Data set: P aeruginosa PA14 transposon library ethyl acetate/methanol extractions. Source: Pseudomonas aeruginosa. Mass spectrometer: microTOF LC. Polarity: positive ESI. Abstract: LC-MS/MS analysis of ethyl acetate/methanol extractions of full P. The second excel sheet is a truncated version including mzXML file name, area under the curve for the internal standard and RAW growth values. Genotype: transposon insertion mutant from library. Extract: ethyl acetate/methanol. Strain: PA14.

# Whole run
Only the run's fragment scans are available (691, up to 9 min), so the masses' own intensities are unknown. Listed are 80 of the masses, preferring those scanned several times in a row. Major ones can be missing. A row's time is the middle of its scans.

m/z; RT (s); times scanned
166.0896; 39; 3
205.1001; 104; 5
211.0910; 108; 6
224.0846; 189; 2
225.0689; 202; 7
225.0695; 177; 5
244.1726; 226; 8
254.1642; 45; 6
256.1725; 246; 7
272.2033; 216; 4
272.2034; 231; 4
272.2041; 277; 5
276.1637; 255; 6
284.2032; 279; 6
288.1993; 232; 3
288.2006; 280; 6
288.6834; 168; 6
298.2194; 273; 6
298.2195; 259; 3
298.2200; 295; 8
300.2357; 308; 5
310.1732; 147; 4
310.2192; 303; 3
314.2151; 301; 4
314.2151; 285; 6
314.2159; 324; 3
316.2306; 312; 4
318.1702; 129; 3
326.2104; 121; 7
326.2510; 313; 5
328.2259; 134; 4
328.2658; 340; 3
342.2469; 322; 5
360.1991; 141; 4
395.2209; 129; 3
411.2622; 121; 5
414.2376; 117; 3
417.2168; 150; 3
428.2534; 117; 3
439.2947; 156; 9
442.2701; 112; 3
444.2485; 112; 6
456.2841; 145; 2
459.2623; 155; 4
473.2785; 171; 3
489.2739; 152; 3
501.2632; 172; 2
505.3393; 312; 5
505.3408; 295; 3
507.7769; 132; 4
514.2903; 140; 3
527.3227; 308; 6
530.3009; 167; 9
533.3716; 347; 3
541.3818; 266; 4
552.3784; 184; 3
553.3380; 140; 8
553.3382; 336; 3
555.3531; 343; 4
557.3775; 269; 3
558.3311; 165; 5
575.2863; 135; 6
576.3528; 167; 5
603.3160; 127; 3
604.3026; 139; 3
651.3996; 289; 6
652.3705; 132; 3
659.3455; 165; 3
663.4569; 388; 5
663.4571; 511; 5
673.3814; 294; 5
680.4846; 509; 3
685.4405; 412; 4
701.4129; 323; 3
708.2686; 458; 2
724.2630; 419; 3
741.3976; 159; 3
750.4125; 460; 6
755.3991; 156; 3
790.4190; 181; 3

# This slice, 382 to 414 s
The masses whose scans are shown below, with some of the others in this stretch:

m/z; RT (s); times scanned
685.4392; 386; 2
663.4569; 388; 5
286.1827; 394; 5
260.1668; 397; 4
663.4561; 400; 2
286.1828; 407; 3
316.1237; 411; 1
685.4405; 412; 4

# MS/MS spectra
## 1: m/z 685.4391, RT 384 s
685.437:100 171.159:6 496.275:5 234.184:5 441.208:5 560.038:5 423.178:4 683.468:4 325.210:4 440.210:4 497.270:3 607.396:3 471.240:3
Ion formula C42H63NaO4P+; adduct and structure open. Another ion of the same compound would help confirm this.

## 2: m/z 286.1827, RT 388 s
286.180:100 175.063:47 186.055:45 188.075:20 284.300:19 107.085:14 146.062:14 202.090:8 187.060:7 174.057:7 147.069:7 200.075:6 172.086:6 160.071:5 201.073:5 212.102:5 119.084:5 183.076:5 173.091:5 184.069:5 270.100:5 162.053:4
C18H24NO2+; most likely C18H23NO2 as [M+H]+. No structure assigned. Estimated probability 0.83.
Peak formulas, by exact mass: 286.180: C18H24NO2+ precursor | 186.055: C11H8NO2+ | 174.057: C10H8NO2+ | 162.053: C9H8NO2+ | 119.084: C9H11+ | 107.085: C8H11+
Ranked candidates for C18H23NO2 [M+H]+: 1-hydroxy-2-(non-1-en-1-yl)quinolin-4-one, CCCCCCCC=Cc1cc(=O)c2ccccc2n1O: 0.16 | CCCCCCCC=Cc1[nH]c2ccccc2c(=O)c1O (in silico): 0.06 | 2-(octylamino)naphthalene-1,4-dione, CCCCCCCCNC1=CC(=O)c2ccccc2C1=O: 0.04 | not listed: 0.74

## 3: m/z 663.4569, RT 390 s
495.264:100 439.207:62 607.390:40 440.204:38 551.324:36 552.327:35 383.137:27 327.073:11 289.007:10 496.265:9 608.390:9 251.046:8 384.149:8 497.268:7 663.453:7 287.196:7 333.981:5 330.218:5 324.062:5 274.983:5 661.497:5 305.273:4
Tentatively Tris(2,4-di-tert-butylphenyl)phosphate, CC(C)(C)c1ccc(OP(=O)(Oc2ccc(C(C)(C)C)cc2C(C)(C)C)Oc2ccc(C(C)(C)C)cc2C(C)(C)C)c(C(C)(C)C)c1 or a related isomer (C42H63O4P, [M+H]+). Estimated probability 0.69. Class: Organic phosphoric acids and derivatives.
Peak formulas, by exact mass: 663.453: C42H64O4P+ precursor | 607.390: C38H56O4P+ | 551.324: C34H48O4P+ | 495.264: C30H40O4P+ | 439.207: C26H32O4P+ | 383.137: C22H24O4P+ | 251.046: C12H12O4P+
Ranked candidates for C42H63O4P [M+H]+: Tris(2,4-di-tert-butylphenyl)phosphate, CC(C)(C)c1ccc(OP(=O)(Oc2ccc(C(C)(C)C)cc2C(C)(C)C)Oc2ccc(C(C)(C)C)cc2C(C)(C)C)c(C(C)(C)C)c1: 0.41 | not listed: 0.59

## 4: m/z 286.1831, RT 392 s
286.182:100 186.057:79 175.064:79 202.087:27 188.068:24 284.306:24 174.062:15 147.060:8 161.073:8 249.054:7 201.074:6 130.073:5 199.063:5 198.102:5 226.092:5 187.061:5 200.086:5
Likely calcium adduct ion: CaC15H29NNa+. Estimated probability 0.79.

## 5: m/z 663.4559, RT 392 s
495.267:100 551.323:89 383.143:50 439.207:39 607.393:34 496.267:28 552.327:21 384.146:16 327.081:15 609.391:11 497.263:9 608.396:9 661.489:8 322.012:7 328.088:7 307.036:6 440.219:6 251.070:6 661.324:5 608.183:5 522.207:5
[M+H]+ of C42H63O4P, probably Tris(2,4-di-tert-butylphenyl)phosphate, CC(C)(C)c1ccc(OP(=O)(Oc2ccc(C(C)(C)C)cc2C(C)(C)C)Oc2ccc(C(C)(C)C)cc2C(C)(C)C)c(C(C)(C)C)c1. Estimated probability 0.76. Class: Organic phosphoric acids and derivatives.
Peak formulas, by exact mass: 607.393: C38H56O4P+ | 551.323: C34H48O4P+ | 495.267: C30H40O4P+ | 439.207: C26H32O4P+ | 383.143: C22H24O4P+
Ranked candidates for C42H63O4P [M+H]+: Tris(2,4-di-tert-butylphenyl)phosphate, CC(C)(C)c1ccc(OP(=O)(Oc2ccc(C(C)(C)C)cc2C(C)(C)C)Oc2ccc(C(C)(C)C)cc2C(C)(C)C)c(C(C)(C)C)c1: 0.76 | not listed: 0.24

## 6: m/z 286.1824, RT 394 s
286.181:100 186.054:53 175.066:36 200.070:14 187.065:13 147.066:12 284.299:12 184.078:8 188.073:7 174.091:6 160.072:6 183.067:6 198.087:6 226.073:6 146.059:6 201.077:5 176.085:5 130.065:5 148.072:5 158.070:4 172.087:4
Tentative composition C18H24NO2+. Estimated probability 0.64.
Peak formulas, by exact mass: 286.181: C18H24NO2+ precursor | 200.070: C12H10NO2+ | 186.054: C11H8NO2+ | 184.078: C12H10NO+ | 174.091: C11H12NO+ | 146.059: C9H8NO+ | 130.065: C9H8N+
Ranked candidates for C18H23NO2 [M+H]+: 1-hydroxy-2-(non-1-en-1-yl)quinolin-4-one, CCCCCCCC=Cc1cc(=O)c2ccccc2n1O: 0.39 | not listed: 0.61

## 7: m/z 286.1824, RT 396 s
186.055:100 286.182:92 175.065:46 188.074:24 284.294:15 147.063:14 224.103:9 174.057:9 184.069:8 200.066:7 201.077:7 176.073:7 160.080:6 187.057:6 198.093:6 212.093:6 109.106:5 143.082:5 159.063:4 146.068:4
Tentative composition C18H24NO2+. This scan alone may not settle the call. Estimated probability 0.58.
Peak formulas, by exact mass: 286.182: C18H24NO2+ precursor | 198.093: C13H12NO+ | 186.055: C11H8NO2+ | 176.073: C10H10NO2+

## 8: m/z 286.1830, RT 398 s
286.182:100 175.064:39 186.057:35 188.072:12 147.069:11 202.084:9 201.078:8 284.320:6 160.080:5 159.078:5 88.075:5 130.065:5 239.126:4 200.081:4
C18H24NO2+; most likely C18H23NO2 as [M+H]+. No structure assigned. Estimated probability 0.83. Class: Quinolines and derivatives.
Peak formulas, by exact mass: 286.182: C18H24NO2+ precursor | 202.084: C12H12NO2+ | 188.072: C11H10NO2+ | 186.057: C11H8NO2+ | 130.065: C9H8N+ | 88.075: C4H10NO+
Ranked candidates for C18H23NO2 [M+H]+: 1-hydroxy-2-(non-1-en-1-yl)quinolin-4-one, CCCCCCCC=Cc1cc(=O)c2ccccc2n1O: 0.33 | CCCCCCCC=Cc1[nH]c2ccccc2c(=O)c1O (in silico): 0.07 | not listed: 0.60

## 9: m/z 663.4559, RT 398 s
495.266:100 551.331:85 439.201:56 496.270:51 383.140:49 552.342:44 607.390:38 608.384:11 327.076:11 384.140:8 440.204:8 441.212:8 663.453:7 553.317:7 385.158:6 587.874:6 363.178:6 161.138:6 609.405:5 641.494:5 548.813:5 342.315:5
[M+H]+ of C42H63O4P, probably Tris(2,4-di-tert-butylphenyl)phosphate, CC(C)(C)c1ccc(OP(=O)(Oc2ccc(C(C)(C)C)cc2C(C)(C)C)Oc2ccc(C(C)(C)C)cc2C(C)(C)C)c(C(C)(C)C)c1. Estimated probability 0.81. Class: Organic phosphoric acids and derivatives.
Peak formulas, by exact mass: 663.453: C42H64O4P+ precursor | 609.405: C38H58O4P+ | 607.390: C38H56O4P+ | 551.331: C34H48O4P+ | 495.266: C30H40O4P+ | 439.201: C26H32O4P+ | 385.158: C22H26O4P+ | 383.140: C22H24O4P+ | 363.178: C27H23O+ | 327.076: C18H16O4P+
Ranked candidates for C42H63O4P [M+H]+: Tris(2,4-di-tert-butylphenyl)phosphate, CC(C)(C)c1ccc(OP(=O)(Oc2ccc(C(C)(C)C)cc2C(C)(C)C)Oc2ccc(C(C)(C)C)cc2C(C)(C)C)c(C(C)(C)C)c1: 0.81 | not listed: 0.19

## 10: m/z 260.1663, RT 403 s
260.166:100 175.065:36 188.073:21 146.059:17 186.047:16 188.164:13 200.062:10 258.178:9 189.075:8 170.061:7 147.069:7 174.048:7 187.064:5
Tentative composition C16H22NO2+.

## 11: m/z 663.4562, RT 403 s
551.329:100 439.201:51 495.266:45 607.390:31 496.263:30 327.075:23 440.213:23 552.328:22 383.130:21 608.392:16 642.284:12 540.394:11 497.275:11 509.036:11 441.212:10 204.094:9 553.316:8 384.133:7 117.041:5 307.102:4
[M+H]+ of C42H63O4P, probably Tris(2,4-di-tert-butylphenyl)phosphate, CC(C)(C)c1ccc(OP(=O)(Oc2ccc(C(C)(C)C)cc2C(C)(C)C)Oc2ccc(C(C)(C)C)cc2C(C)(C)C)c(C(C)(C)C)c1. Estimated probability 0.81. Class: Organic phosphoric acids and derivatives.
Peak formulas, by exact mass: 607.390: C38H56O4P+ | 551.329: C34H48O4P+ | 495.266: C30H40O4P+ | 439.201: C26H32O4P+ | 327.075: C18H16O4P+
Ranked candidates for C42H63O4P [M+H]+: Tris(2,4-di-tert-butylphenyl)phosphate, CC(C)(C)c1ccc(OP(=O)(Oc2ccc(C(C)(C)C)cc2C(C)(C)C)Oc2ccc(C(C)(C)C)cc2C(C)(C)C)c(C(C)(C)C)c1: 0.81 | not listed: 0.19

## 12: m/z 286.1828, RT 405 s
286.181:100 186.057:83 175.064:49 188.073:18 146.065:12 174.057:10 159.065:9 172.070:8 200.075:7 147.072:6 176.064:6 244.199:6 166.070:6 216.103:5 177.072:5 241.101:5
Tentative composition C18H24NO2+. This scan alone may not settle the call.

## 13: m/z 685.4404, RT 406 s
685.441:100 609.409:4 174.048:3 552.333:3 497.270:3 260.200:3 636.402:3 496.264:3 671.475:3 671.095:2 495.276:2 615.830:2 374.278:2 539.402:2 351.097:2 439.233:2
Tentative composition C42H63NaO4P+. Another ion of the same compound would help confirm this.

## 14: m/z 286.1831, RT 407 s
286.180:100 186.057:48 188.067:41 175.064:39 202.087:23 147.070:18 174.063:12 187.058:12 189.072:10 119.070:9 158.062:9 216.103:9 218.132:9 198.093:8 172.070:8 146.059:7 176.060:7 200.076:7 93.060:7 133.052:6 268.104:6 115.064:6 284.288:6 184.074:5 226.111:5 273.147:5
Tentative composition C18H24NO2+. This scan alone may not settle the call. Estimated probability 0.82.
Peak formulas, by exact mass: 286.180: C18H24NO2+ precursor | 216.103: C13H14NO2+ | 202.087: C12H12NO2+ | 198.093: C13H12NO+ | 186.057: C11H8NO2+ | 158.062: C10H8NO+ | 146.059: C9H8NO+

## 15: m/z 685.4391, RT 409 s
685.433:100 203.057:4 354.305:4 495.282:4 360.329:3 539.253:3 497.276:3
[M+Na]+ of C42H63O4P; best candidate, uncertain: Tris(2,4-di-tert-butylphenyl)phosphate, CC(C)(C)c1ccc(OP(=O)(Oc2ccc(C(C)(C)C)cc2C(C)(C)C)Oc2ccc(C(C)(C)C)cc2C(C)(C)C)c(C(C)(C)C)c1. Estimated probability 0.58. Class: Organic phosphoric acids and derivatives. Another ion of the same compound would help confirm this.

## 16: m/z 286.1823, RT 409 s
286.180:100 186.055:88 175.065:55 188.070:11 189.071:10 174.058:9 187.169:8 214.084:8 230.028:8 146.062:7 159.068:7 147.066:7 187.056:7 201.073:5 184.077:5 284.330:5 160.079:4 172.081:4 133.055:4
Likely calcium adduct ion: CaC15H29NNa+. Estimated probability 0.79.

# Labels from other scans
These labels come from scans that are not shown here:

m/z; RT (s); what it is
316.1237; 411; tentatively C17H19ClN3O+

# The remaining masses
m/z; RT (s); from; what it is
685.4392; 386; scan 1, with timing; probably [M+Na]+ of the molecule that gives 663.4569 (likely Tris(2,4-di-tert-butylphenyl)phosphate), usually a lab contaminant
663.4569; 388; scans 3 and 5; likely Tris(2,4-di-tert-butylphenyl)phosphate, C42H63O4P [M+H]+, usually a lab contaminant
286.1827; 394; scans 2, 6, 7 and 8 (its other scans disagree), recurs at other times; probably C18H23NO2 [M+H]+ (perhaps background, or a peak's tail)
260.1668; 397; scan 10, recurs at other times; tentatively C16H22NO2+ (perhaps background, or a peak's tail)
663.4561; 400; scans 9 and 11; likely Tris(2,4-di-tert-butylphenyl)phosphate, C42H63O4P [M+H]+, usually a lab contaminant
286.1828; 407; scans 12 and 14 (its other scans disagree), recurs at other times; tentatively C18H24NO2+ (perhaps background, or a peak's tail)
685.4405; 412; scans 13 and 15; tentatively Tris(2,4-di-tert-butylphenyl)phosphate, C42H63O4P [M+Na]+, usually a lab contaminant

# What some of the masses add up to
- At 388 s, 2 masses probably come from one molecule, likely Tris(2,4-di-tert-butylphenyl)phosphate (C42H63O4P), usually a lab contaminant: 663.4569 [M+H]+ and 685.4392 [M+Na]+.